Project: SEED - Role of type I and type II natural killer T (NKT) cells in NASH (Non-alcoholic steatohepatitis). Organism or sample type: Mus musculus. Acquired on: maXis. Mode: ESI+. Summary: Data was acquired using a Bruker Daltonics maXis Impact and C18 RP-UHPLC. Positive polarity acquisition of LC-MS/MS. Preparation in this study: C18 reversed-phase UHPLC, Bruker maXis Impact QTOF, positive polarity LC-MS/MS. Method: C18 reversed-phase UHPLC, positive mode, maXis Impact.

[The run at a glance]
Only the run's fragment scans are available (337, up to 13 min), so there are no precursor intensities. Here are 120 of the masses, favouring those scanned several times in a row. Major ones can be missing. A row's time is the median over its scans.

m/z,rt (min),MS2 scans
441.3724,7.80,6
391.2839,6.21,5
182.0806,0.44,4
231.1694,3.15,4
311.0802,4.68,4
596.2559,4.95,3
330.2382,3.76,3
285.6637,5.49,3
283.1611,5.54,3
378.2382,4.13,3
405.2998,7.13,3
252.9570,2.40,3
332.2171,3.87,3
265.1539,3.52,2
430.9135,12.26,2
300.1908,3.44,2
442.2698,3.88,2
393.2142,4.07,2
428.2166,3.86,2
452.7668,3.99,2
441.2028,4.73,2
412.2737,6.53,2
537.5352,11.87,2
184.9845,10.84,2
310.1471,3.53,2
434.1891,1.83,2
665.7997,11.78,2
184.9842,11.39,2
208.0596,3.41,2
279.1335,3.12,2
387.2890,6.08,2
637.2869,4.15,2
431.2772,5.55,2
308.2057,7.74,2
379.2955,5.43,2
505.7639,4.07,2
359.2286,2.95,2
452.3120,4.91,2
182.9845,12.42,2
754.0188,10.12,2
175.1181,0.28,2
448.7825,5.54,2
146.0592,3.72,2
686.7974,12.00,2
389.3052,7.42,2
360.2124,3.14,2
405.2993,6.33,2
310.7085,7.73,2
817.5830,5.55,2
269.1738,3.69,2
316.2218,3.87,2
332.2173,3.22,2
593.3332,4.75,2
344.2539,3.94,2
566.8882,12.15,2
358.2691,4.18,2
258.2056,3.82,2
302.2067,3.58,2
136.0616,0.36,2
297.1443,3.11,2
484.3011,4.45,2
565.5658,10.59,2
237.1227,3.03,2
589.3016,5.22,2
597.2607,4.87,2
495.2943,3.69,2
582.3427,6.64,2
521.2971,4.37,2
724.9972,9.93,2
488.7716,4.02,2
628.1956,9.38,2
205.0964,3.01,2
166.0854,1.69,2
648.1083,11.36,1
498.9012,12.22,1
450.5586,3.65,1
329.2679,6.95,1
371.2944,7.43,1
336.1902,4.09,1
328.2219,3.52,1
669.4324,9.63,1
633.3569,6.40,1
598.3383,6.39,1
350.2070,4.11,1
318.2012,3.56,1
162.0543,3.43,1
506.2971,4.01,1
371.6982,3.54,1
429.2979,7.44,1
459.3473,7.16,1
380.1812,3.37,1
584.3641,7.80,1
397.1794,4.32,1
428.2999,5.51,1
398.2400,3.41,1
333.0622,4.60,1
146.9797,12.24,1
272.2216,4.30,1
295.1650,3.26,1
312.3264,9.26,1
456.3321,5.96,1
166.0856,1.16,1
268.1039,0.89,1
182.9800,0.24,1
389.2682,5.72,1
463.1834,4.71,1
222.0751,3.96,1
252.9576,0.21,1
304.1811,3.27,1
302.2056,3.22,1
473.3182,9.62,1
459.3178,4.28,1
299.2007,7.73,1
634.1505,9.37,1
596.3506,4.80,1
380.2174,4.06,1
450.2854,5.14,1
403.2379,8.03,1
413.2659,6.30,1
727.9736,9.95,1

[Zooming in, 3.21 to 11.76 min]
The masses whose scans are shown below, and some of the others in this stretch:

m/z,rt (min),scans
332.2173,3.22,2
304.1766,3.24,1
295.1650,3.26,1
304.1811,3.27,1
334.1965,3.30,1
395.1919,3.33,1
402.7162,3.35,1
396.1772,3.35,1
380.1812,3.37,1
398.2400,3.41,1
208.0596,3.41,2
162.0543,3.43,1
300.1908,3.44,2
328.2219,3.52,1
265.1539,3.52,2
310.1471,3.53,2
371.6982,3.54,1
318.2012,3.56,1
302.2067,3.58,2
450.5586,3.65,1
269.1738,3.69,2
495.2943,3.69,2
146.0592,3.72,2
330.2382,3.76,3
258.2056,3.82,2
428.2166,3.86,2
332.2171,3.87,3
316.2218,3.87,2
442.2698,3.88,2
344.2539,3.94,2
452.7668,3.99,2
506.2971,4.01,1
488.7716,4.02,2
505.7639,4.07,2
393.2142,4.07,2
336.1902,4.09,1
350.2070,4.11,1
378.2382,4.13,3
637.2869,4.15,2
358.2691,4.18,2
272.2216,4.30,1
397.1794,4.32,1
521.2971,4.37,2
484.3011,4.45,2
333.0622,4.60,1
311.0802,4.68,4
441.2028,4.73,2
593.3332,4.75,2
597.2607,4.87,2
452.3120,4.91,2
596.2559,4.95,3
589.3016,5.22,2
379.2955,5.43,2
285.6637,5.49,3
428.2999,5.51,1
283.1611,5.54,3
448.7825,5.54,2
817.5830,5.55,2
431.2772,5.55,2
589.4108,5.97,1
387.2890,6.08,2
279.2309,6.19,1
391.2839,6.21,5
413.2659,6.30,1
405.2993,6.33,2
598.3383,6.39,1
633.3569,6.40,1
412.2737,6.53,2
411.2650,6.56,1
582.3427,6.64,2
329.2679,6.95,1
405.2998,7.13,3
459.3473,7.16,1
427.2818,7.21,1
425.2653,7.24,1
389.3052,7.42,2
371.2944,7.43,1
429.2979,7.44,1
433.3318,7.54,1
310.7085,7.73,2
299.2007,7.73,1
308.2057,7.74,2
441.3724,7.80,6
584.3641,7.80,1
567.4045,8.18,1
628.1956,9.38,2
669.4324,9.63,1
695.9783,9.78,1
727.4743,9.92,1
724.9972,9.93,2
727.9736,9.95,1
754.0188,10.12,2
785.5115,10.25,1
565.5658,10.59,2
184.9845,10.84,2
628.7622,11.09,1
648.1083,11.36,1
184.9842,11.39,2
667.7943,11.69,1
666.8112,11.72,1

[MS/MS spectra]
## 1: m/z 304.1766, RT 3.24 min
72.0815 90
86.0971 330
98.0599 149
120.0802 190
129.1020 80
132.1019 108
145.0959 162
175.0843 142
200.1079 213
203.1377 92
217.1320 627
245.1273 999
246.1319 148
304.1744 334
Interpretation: [M+H]+ of C15H21N5O2; probably N=C(N)NCCCC1NC(=O)C(Cc2ccccc2)NC1=O or a near isomer. Estimated probability 0.73. Class: Carboxylic acids and derivatives.
Annotated peaks:
304.1744: C15H22N5O2+ (precursor)
245.1273: C14H17N2O2+ (loss of CH5N3)
217.1320: C13H17N2O+ (loss of C2H5N3O)
175.0843: C8H9N5+•
145.0959: C6H13N2O2+ (loss of C9H9N3)
132.1019: C6H14NO2+ (loss of C9H8N4)
129.1020: C6H13N2O+ (loss of C9H9N3O)
120.0802: C8H10N+ (loss of C7H12N4O2)
98.0599: C5H8NO+
86.0971: C5H12N+
72.0815: C4H10N+

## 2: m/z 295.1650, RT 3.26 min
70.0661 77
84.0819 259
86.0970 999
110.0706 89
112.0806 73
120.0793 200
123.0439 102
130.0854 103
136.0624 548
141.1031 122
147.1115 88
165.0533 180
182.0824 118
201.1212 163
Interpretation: C15H23N2O4+; most likely C15H22N2O4 as [M+H]+. No structure assigned. Estimated probability 0.90. Class: Carboxylic acids and derivatives.
Annotated peaks:
201.1212: C9H17N2O3+ (loss of C6H6O)
182.0824: C12H10N2+•
165.0533: C9H9O3+ (loss of C6H14N2O)
147.1115: C6H15N2O2+ (loss of C9H8O2)
136.0624: C7H8N2O+•
130.0854: C6H12NO2+ (loss of C9H11NO2)
123.0439: C7H7O2+ (loss of C8H16N2O2)
120.0793: C8H10N+ (loss of C7H13NO4)
86.0970: C5H12N+
Possible structures for C15H22N2O4 [M+H]+ (probability):
H-Leu-Tyr-OH, CC(C)CC(N)C(=O)NC(Cc1ccc(O)cc1)C(=O)O 0.13
Ile-Tyr, CCC(C)C(N)C(=O)NC(Cc1ccc(O)cc1)C(=O)O 0.08
2-(6-aminohexanoylamino)-3-(4-hydroxyphenyl)propanoic acid, NCCCCCC(=O)NC(Cc1ccc(O)cc1)C(=O)O 0.04
something else 0.75

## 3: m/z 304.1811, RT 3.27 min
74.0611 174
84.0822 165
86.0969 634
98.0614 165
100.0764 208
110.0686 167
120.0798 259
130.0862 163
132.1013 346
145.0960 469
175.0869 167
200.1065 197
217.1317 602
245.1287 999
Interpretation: Small ions: 145.0960 C6H13N2O2+, 120.0798 C8H10N+, 100.0764 C5H10NO+, 86.0969 C5H12N+. Often a marker: 120.0798 (phenylalanine immonium), 86.0969 (leucine or isoleucine immonium); isomers are possible.

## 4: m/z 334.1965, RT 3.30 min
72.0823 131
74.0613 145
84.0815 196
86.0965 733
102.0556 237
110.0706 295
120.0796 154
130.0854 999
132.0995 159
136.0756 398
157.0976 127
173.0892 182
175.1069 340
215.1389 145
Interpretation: Small ions: 136.0756 C8H10NO+, 102.0556 C4H8NO2+, 86.0965 C5H12N+, 84.0815 C5H10N+. Often a marker: 136.0756 (tyrosine immonium), 86.0965 (leucine or isoleucine immonium), 84.0815 (lysine or pipecolate immonium); isomers are possible. Candidate ion formulas, none certain: C14H28N3O6+, score 0.18.

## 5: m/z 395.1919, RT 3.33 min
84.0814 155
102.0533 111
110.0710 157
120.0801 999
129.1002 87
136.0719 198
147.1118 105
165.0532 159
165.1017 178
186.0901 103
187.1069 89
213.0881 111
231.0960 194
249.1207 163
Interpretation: Small ions: 147.1118 C6H15N2O2+, 120.0801 C8H10N+, 84.0814 C5H10N+. Often a marker: 120.0801 (phenylalanine immonium), 84.0814 (lysine or pipecolate immonium); isomers are possible. Candidate ion formulas, none certain: C18H27N4O6+, score 0.09.

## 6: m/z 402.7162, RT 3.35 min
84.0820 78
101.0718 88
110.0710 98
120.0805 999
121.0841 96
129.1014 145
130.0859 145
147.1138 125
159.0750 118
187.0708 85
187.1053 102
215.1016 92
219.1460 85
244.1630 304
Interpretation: Small ions: 120.0805 C8H10N+. Often a marker: 120.0805 (phenylalanine immonium); isomers are possible.

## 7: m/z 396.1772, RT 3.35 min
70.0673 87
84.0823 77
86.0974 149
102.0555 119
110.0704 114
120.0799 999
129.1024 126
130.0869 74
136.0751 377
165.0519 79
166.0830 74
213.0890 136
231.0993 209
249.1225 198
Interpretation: Tentative composition C18H26N3O7+. Estimated probability 0.70.
Annotated peaks:
249.1225: C13H17N2O3+ (loss of C5H9NO4)
136.0751: C8H10NO+
130.0869: C6H12NO2+
129.1024: C6H13N2O+
120.0799: C8H10N+
110.0704: C5H8N3+
102.0555: C4H8NO2+

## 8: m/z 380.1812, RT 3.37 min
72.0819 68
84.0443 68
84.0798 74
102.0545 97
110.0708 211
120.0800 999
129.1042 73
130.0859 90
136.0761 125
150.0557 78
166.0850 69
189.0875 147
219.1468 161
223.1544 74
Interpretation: C18H26N3O6+; most likely C18H25N3O6 as [M+H]+. No structure assigned. Estimated probability 0.80.
Annotated peaks:
219.1468: C13H19N2O+ (loss of C5H7NO5)
189.0875: C7H13N2O4+ (loss of C11H13NO2)
166.0850: C9H12NO2+
136.0761: C8H10NO+
130.0859: C6H12NO2+
120.0800: C8H10N+
110.0708: C5H8N3+
102.0545: C4H8NO2+
84.0798: C5H10N+
84.0443: C4H6NO+
Possible structures for C18H25N3O6 [M+H]+ (probability):
Val-Phe-Asp, CC(C)C(N)C(=O)NC(Cc1ccccc1)C(=O)NC(CC(=O)O)C(=O)O 0.20
something else 0.80

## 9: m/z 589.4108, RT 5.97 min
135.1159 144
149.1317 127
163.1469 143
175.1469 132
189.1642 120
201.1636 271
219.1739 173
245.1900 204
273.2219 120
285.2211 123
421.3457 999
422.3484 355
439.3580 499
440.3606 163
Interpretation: C35H57O7+; most likely C35H56O7 as [M+H]+. No structure assigned. Estimated probability 0.78.
Annotated peaks:
439.3580: C30H47O2+ (loss of C5H10O5)
421.3457: C30H45O+ (loss of C5H12O6)
285.2211: C20H29O+
273.2219: C19H29O+
245.1900: C17H25O+
219.1739: C15H23O+
201.1636: C15H21+
189.1642: C14H21+
175.1469: C13H19+
163.1469: C12H19+
149.1317: C11H17+
135.1159: C10H15+

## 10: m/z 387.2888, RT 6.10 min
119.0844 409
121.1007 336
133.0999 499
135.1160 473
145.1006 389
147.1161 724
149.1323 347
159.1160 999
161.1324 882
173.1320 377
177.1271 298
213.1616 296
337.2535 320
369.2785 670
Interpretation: [M+H-2H2O]+ of C25H42O5; probably COC(=O)CCC(C)C1CCC2C3C(O)C(O)C4CC(O)CCC4(C)C3CCC12C or a near isomer. Estimated probability 0.83. Class: Steroids and steroid derivatives.
Annotated peaks:
369.2785: C25H37O2+ (loss of H2O)
337.2535: C24H33O+
213.1616: C16H21+ (loss of C9H18O3)
177.1271: C12H17O+
173.1320: C13H17+
161.1324: C12H17+
159.1160: C12H15+
149.1323: C11H17+
147.1161: C11H15+
145.1006: C11H13+
135.1160: C10H15+
133.0999: C10H13+
121.1007: C9H13+
119.0844: C9H11+
Possible structures (probability):
COC(=O)CCC(C)C1CCC2C3C(O)C(O)C4CC(O)CCC4(C)C3CCC12C as [M+H-2H2O]+ 0.23
COC(=O)CCC(C)C1CCC2C3C(O)CC4(O)CC(O)CCC4(C)C3CCC12C as [M+H-2H2O]+ 0.08
COC(=O)CCC(C)C1CCC2C3CC(=O)C4CC(O)CCC4(C)C3CCC12C as [M+H-H2O]+ 0.04
something else 0.65

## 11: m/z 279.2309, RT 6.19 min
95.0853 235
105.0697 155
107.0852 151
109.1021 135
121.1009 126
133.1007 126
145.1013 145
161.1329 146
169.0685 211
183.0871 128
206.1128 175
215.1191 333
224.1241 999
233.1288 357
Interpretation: Tentative composition C18H31O2+. Some main peaks are unassigned, so the spectrum may be mixed.

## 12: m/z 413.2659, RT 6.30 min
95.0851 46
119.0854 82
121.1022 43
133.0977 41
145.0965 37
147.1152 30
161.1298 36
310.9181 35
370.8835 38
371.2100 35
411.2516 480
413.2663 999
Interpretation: The ion is C24H38NaO4+.

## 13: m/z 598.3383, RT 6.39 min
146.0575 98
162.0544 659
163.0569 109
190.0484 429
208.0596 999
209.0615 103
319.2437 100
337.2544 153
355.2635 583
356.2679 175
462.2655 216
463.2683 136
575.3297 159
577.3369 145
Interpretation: Candidate ion formulas, none certain: C31H52NO8S+, score 0.11.

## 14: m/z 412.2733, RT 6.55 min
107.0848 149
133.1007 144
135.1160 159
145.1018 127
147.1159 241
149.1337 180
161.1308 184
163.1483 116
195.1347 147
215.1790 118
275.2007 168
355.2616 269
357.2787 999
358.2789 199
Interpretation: Small ions: 163.1483 C12H19+, 147.1159 C11H15+, 145.1018 C11H13+, 135.1160 C10H15+, 133.1007 C10H13+, 107.0848 C8H11+.

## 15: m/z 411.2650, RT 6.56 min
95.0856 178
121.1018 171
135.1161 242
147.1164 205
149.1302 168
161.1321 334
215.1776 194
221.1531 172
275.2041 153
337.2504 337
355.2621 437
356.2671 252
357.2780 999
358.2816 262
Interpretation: Small ions: 161.1321 C12H17+, 147.1164 C11H15+, 135.1161 C10H15+, 121.1018 C9H13+, 95.0856 C7H11+.

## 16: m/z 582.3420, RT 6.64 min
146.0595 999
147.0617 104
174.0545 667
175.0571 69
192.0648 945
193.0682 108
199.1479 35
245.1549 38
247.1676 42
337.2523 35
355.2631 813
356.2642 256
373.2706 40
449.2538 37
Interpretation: C34H48NO7+; most likely C34H47NO7 as [M+H]+. No structure assigned. This scan alone may not settle the call. Estimated probability 0.85.
Annotated peaks:
355.2631: C24H35O2+
247.1676: C16H23O2+
192.0648: C10H10NO3+
174.0545: C10H8NO2+
146.0595: C9H8NO+
Possible structures for C34H47NO7 [M+H]+ (probability):
CC(CCC(=O)O)C1CCC2C3C(O)CC4CC(OC(=O)CC5C(=O)Nc6ccccc65)CCC4(C)C3CC(O)C12C (in silico) 0.18
something else 0.82

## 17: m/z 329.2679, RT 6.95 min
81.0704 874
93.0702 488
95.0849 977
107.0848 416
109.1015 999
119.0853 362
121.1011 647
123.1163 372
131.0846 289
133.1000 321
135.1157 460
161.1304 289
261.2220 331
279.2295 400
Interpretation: A weak lead: FA 18:1;O2 methyl ester, C19H36O4, [M+H]+. Estimated probability 0.59.
Annotated peaks:
279.2295: C18H31O2+
261.2220: C18H29O+
135.1157: C10H15+
133.1000: C10H13+
131.0846: C10H11+
123.1163: C9H15+
121.1011: C9H13+
119.0853: C9H11+
109.1015: C8H13+
107.0848: C8H11+
95.0849: C7H11+
93.0702: C7H9+
81.0704: C6H9+

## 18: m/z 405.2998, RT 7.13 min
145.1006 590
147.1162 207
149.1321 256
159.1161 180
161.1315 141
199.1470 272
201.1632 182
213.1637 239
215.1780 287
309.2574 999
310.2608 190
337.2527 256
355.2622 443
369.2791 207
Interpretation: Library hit: methyl (3alpha)-3-hydroxy-12-oxocholan-24-oate; C25H40O4; [M+H]+; C1C(=O)C2(C)C(C(C)CCC(=O)OC)CCC2C2CCC3CC(O)CCC3(C)C12. Compound class: Steroids and steroid derivatives.
Annotated peaks:
369.2791: C25H37O2+ (loss of 2 H2O)
355.2622: C24H35O2+
337.2527: C24H33O+
309.2574: C23H33+
215.1780: C16H23+ (loss of C9H18O4)
213.1637: C16H21+ (loss of C9H20O4)
201.1632: C15H21+
199.1470: C15H19+
161.1315: C12H17+
159.1161: C12H15+
149.1321: C11H17+
147.1162: C11H15+
145.1006: C11H13+

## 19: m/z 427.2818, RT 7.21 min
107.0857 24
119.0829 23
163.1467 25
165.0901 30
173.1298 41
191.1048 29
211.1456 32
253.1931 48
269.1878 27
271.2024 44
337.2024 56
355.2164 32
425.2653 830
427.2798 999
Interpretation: Elutes with scan 18, and together they fit one molecule, C25H40O4, as [M+H]+ there and [M+Na]+ here. That would make the ion C25H40NaO4+.

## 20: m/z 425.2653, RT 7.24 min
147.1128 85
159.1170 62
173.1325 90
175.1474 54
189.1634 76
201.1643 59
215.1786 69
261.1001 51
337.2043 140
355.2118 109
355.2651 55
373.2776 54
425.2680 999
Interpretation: Tentative composition C25H38NaO4+. This scan alone may not settle the call. Estimated probability 0.75.
Annotated peaks:
425.2680: C25H38NaO4+ (precursor)
215.1786: C16H23+
201.1643: C15H21+
189.1634: C14H21+
175.1474: C13H19+
173.1325: C13H17+
159.1170: C12H15+

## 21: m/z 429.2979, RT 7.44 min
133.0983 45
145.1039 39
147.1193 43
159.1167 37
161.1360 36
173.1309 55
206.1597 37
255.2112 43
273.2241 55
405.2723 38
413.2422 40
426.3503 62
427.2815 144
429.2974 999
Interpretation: Tentative composition C25H42NaO4+. Another ion of the same compound would help confirm this.

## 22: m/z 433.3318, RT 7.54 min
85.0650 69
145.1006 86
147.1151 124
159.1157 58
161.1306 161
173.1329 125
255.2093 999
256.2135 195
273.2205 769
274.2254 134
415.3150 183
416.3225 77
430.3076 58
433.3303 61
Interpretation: [M+H]+ of C27H44O4; a weak lead is Barbourgenin, CC1C2C(CC3C4CCC5CC(O)CCC5(C)C4CCC32C)OC12CCC(CO)CO2 or something close to it. Estimated probability 0.50.
Annotated peaks:
433.3303: C27H45O4+ (precursor)
273.2205: C19H29O+ (loss of C8H16O3)
255.2093: C19H27+ (loss of C8H18O4)
173.1329: C13H17+
159.1157: C12H15+
147.1151: C11H15+
145.1006: C11H13+
85.0650: C5H9O+

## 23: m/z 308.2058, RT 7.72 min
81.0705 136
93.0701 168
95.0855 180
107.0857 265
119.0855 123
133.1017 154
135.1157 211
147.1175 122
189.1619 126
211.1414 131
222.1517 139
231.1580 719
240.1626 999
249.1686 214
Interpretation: Small ions: 133.1017 C10H13+, 119.0855 C9H11+, 107.0857 C8H11+, 95.0855 C7H11+, 93.0701 C7H9+, 81.0705 C6H9+.

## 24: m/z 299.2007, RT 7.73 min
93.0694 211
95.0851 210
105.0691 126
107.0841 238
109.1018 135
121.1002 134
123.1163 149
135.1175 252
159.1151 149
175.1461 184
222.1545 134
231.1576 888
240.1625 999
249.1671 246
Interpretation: Small ions: 123.1163 C9H15+, 121.1002 C9H13+, 109.1018 C8H13+, 105.0691 C8H9+, 95.0851 C7H11+, 93.0694 C7H9+.

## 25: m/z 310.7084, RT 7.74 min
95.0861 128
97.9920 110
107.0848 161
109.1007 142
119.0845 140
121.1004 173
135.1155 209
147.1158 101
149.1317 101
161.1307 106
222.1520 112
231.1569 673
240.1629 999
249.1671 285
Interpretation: Small ions: 109.1007 C8H13+, 107.0848 C8H11+, 95.0861 C7H11+.

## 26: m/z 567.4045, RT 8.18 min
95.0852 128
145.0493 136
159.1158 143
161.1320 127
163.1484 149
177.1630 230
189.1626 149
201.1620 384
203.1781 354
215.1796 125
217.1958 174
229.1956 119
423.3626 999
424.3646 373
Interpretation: Tentative composition C36H55O5+. Estimated probability 0.88.
Annotated peaks:
423.3626: C30H47O+ (loss of C6H8O4)
229.1956: C17H25+
217.1958: C16H25+
215.1796: C16H23+
203.1781: C15H23+
201.1620: C15H21+
189.1626: C14H21+
177.1630: C13H21+
163.1484: C12H19+
161.1320: C12H17+
159.1158: C12H15+
145.0493: C6H9O4+
95.0852: C7H11+
Possible structures for C36H56O6 [M+H-H2O]+ (probability):
CC1=C(O)C(=O)CC(OC2CC(C)(C)CC3C4=CCC5C6(C)CCC(O)C(C)(CO)C6CCC5(C)C4(C)CCC23C)O1 0.14
something else 0.86

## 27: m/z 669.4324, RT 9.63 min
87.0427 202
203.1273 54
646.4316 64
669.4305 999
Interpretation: Tentative composition C40H61O8+. This scan alone may not settle the call. Estimated probability 0.62.
Annotated peaks:
669.4305: C40H61O8+ (precursor)
203.1273: C10H19O4+
87.0427: C4H7O2+

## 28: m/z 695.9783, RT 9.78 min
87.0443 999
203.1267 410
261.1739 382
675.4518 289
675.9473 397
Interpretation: Likely inorganic or metal-containing ion. This scan alone may not settle the call. Estimated probability 0.67.

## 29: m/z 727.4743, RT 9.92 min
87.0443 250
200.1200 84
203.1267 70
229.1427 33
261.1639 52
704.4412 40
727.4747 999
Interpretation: Small ions: 87.0443 C4H7O2+. Candidate ion formulas, none certain: C36H72O12P+, score 0.12; C41H68NaO9+, score 0.09.

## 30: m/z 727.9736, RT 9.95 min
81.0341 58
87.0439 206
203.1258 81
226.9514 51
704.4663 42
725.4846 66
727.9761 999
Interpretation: Small ions: 87.0439 C4H7O2+, 81.0341 C5H5O+.

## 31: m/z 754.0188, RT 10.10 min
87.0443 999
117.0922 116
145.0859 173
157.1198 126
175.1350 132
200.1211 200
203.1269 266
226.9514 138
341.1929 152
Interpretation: Small ions: 145.0859 C7H13O3+, 87.0443 C4H7O2+.

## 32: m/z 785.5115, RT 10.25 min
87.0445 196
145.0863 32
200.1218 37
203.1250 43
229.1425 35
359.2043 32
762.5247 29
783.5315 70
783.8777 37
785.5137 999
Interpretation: Small ions: 145.0863 C7H13O3+, 87.0445 C4H7O2+.

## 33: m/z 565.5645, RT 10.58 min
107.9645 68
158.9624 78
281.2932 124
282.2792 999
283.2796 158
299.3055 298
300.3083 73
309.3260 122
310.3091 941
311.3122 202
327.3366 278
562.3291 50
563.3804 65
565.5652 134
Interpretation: [M+H]+ of C36H72N2O2; probably N-[2-(hexadecanoylamino)ethyl]octadecanamide, CCCCCCCCCCCCCCCCCC(=O)NCCNC(=O)CCCCCCCCCCCCCCC or a near isomer. Estimated probability 0.73. Class: Fatty Acyls.
Annotated peaks:
565.5652: C36H73N2O2+ (precursor)
327.3366: C20H43N2O+
310.3091: C20H40NO+
309.3260: C20H41N2+
299.3055: C18H39N2O+
282.2792: C18H36NO+
281.2932: C18H37N2+

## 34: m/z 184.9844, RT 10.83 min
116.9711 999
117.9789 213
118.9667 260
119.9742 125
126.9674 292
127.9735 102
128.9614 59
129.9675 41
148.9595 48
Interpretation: Likely inorganic or metal-containing ion. Estimated probability 0.80.

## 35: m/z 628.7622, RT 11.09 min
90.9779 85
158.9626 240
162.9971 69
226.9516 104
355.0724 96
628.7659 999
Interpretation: Likely inorganic or metal-containing ion. Estimated probability 0.80.

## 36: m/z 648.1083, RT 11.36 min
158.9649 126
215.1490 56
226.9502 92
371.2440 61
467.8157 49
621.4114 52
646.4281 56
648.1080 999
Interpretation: Likely inorganic or metal-containing ion. This scan alone may not settle the call. Estimated probability 0.76.

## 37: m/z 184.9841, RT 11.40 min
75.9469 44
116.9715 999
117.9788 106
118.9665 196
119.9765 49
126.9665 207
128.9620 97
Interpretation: Likely inorganic or metal-containing ion. Estimated probability 0.80.

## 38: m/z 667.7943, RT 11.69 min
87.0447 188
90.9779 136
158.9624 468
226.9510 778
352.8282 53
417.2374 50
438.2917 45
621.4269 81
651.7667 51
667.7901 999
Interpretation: Likely inorganic or metal-containing ion. This scan alone may not settle the call. Estimated probability 0.77.

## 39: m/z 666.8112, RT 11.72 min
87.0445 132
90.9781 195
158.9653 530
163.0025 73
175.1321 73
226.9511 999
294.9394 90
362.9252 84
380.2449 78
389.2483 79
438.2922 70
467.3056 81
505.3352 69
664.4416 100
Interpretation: Likely inorganic or metal-containing ion. Estimated probability 0.80.

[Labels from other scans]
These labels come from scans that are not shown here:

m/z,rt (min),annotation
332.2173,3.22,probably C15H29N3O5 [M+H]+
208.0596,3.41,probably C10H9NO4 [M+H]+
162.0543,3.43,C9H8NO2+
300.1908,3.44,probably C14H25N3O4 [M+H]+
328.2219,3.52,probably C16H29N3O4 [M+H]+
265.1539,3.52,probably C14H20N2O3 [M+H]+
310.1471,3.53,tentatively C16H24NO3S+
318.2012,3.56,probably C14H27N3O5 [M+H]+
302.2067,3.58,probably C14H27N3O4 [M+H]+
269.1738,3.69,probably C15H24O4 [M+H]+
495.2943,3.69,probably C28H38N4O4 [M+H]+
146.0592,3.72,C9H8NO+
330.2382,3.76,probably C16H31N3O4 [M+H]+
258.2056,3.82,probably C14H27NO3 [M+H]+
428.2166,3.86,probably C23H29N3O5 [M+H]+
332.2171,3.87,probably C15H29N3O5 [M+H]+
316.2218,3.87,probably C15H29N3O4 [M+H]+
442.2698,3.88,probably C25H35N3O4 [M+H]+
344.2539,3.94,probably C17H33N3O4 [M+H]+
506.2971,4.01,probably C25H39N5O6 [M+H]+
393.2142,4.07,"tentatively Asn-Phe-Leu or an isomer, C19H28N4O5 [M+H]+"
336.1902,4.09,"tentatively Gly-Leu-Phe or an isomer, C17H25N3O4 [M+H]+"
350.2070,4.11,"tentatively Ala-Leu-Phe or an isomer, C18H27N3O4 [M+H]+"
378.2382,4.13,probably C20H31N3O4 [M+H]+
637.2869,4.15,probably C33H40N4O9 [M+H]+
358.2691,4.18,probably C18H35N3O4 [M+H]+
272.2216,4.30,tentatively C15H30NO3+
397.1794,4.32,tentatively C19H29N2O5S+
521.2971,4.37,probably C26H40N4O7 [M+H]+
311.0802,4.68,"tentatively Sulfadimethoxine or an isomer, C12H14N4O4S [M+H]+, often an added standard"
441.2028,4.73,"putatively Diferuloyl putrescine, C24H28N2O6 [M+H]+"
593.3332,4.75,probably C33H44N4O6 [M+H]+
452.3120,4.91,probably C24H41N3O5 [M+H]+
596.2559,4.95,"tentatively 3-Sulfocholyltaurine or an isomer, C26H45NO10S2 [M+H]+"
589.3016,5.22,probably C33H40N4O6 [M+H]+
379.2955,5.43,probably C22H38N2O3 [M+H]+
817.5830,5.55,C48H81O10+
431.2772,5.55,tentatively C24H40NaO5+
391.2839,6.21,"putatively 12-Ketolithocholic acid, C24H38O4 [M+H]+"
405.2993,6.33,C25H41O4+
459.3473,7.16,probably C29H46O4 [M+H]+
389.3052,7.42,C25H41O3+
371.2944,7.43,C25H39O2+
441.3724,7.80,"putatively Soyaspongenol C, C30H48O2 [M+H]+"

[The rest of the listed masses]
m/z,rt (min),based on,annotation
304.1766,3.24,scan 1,"likely N=C(N)NCCCC1NC(=O)C(Cc2ccccc2)NC1=O or an isomer, C15H21N5O2 [M+H]+"
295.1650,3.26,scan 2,probably C15H22N2O4 [M+H]+
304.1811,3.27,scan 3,unassigned
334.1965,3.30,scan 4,unassigned
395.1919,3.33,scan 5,unassigned
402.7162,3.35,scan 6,unassigned
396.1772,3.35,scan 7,tentatively C18H26N3O7+
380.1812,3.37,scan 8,probably C18H25N3O6 [M+H]+
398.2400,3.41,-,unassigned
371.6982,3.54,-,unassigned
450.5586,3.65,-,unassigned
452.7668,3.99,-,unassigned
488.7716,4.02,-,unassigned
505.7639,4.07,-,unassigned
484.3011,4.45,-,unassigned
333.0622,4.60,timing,"probably [M+Na]+ of the molecule that gives 311.0802 (tentatively Sulfadimethoxine or an isomer), often an added standard"
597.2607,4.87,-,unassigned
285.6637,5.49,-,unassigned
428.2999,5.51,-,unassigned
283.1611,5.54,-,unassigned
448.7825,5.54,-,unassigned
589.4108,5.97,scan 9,probably C35H56O7 [M+H]+
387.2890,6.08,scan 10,"likely COC(=O)CCC(C)C1CCC2C3C(O)C(O)C4CC(O)CCC4(C)C3CCC12C or an isomer, C25H42O5 [M+H-2H2O]+"
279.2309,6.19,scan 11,tentatively C18H31O2+ (the spectrum may be mixed)
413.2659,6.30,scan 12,probably C24H38NaO4+
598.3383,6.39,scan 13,unassigned
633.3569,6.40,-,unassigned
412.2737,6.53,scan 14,unassigned
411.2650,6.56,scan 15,unassigned
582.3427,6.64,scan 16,probably C34H47NO7 [M+H]+
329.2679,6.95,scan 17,"tentatively FA 18:1;O2 methyl ester, C19H36O4 [M+H]+"
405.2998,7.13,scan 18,"putatively methyl (3alpha)-3-hydroxy-12-oxocholan-24-oate, C25H40O4 [M+H]+"
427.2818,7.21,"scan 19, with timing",probably [M+Na]+ of the molecule that gives 405.2998 (C25H40O4)
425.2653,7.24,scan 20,tentatively C25H38NaO4+
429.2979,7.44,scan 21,tentatively C25H42NaO4+
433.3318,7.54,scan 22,"tentatively Barbourgenin or an isomer, C27H44O4 [M+H]+"
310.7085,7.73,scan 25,unassigned
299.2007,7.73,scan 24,unassigned
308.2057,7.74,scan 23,unassigned
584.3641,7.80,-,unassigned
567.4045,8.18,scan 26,tentatively C36H55O5+
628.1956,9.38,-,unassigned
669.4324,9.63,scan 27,tentatively C40H61O8+
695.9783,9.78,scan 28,probably an inorganic or metal-containing ion
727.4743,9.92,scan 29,unassigned
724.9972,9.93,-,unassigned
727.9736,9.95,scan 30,unassigned
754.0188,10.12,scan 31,unassigned
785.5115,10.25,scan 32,unassigned
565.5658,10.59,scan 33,"likely N-[2-(hexadecanoylamino)ethyl]octadecanamide or an isomer, C36H72N2O2 [M+H]+, usually a lab contaminant"
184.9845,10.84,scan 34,probably an inorganic or metal-containing ion
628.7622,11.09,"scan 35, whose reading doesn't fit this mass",unassigned
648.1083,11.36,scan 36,probably an inorganic or metal-containing ion
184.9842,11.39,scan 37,probably an inorganic or metal-containing ion
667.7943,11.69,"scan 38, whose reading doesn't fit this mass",unassigned
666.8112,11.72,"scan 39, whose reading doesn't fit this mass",unassigned

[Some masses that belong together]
- At 4.68 min, 2 masses probably come from one molecule, tentatively Sulfadimethoxine or an isomer (C12H14N4O4S), often an added standard: 311.0802 [M+H]+ and 333.0622 [M+Na]+.
- At 7.13 min, 2 masses probably come from one molecule, putatively methyl (3alpha)-3-hydroxy-12-oxocholan-24-oate (C25H40O4): 405.2998 [M+H]+ and 427.2818 [M+Na]+.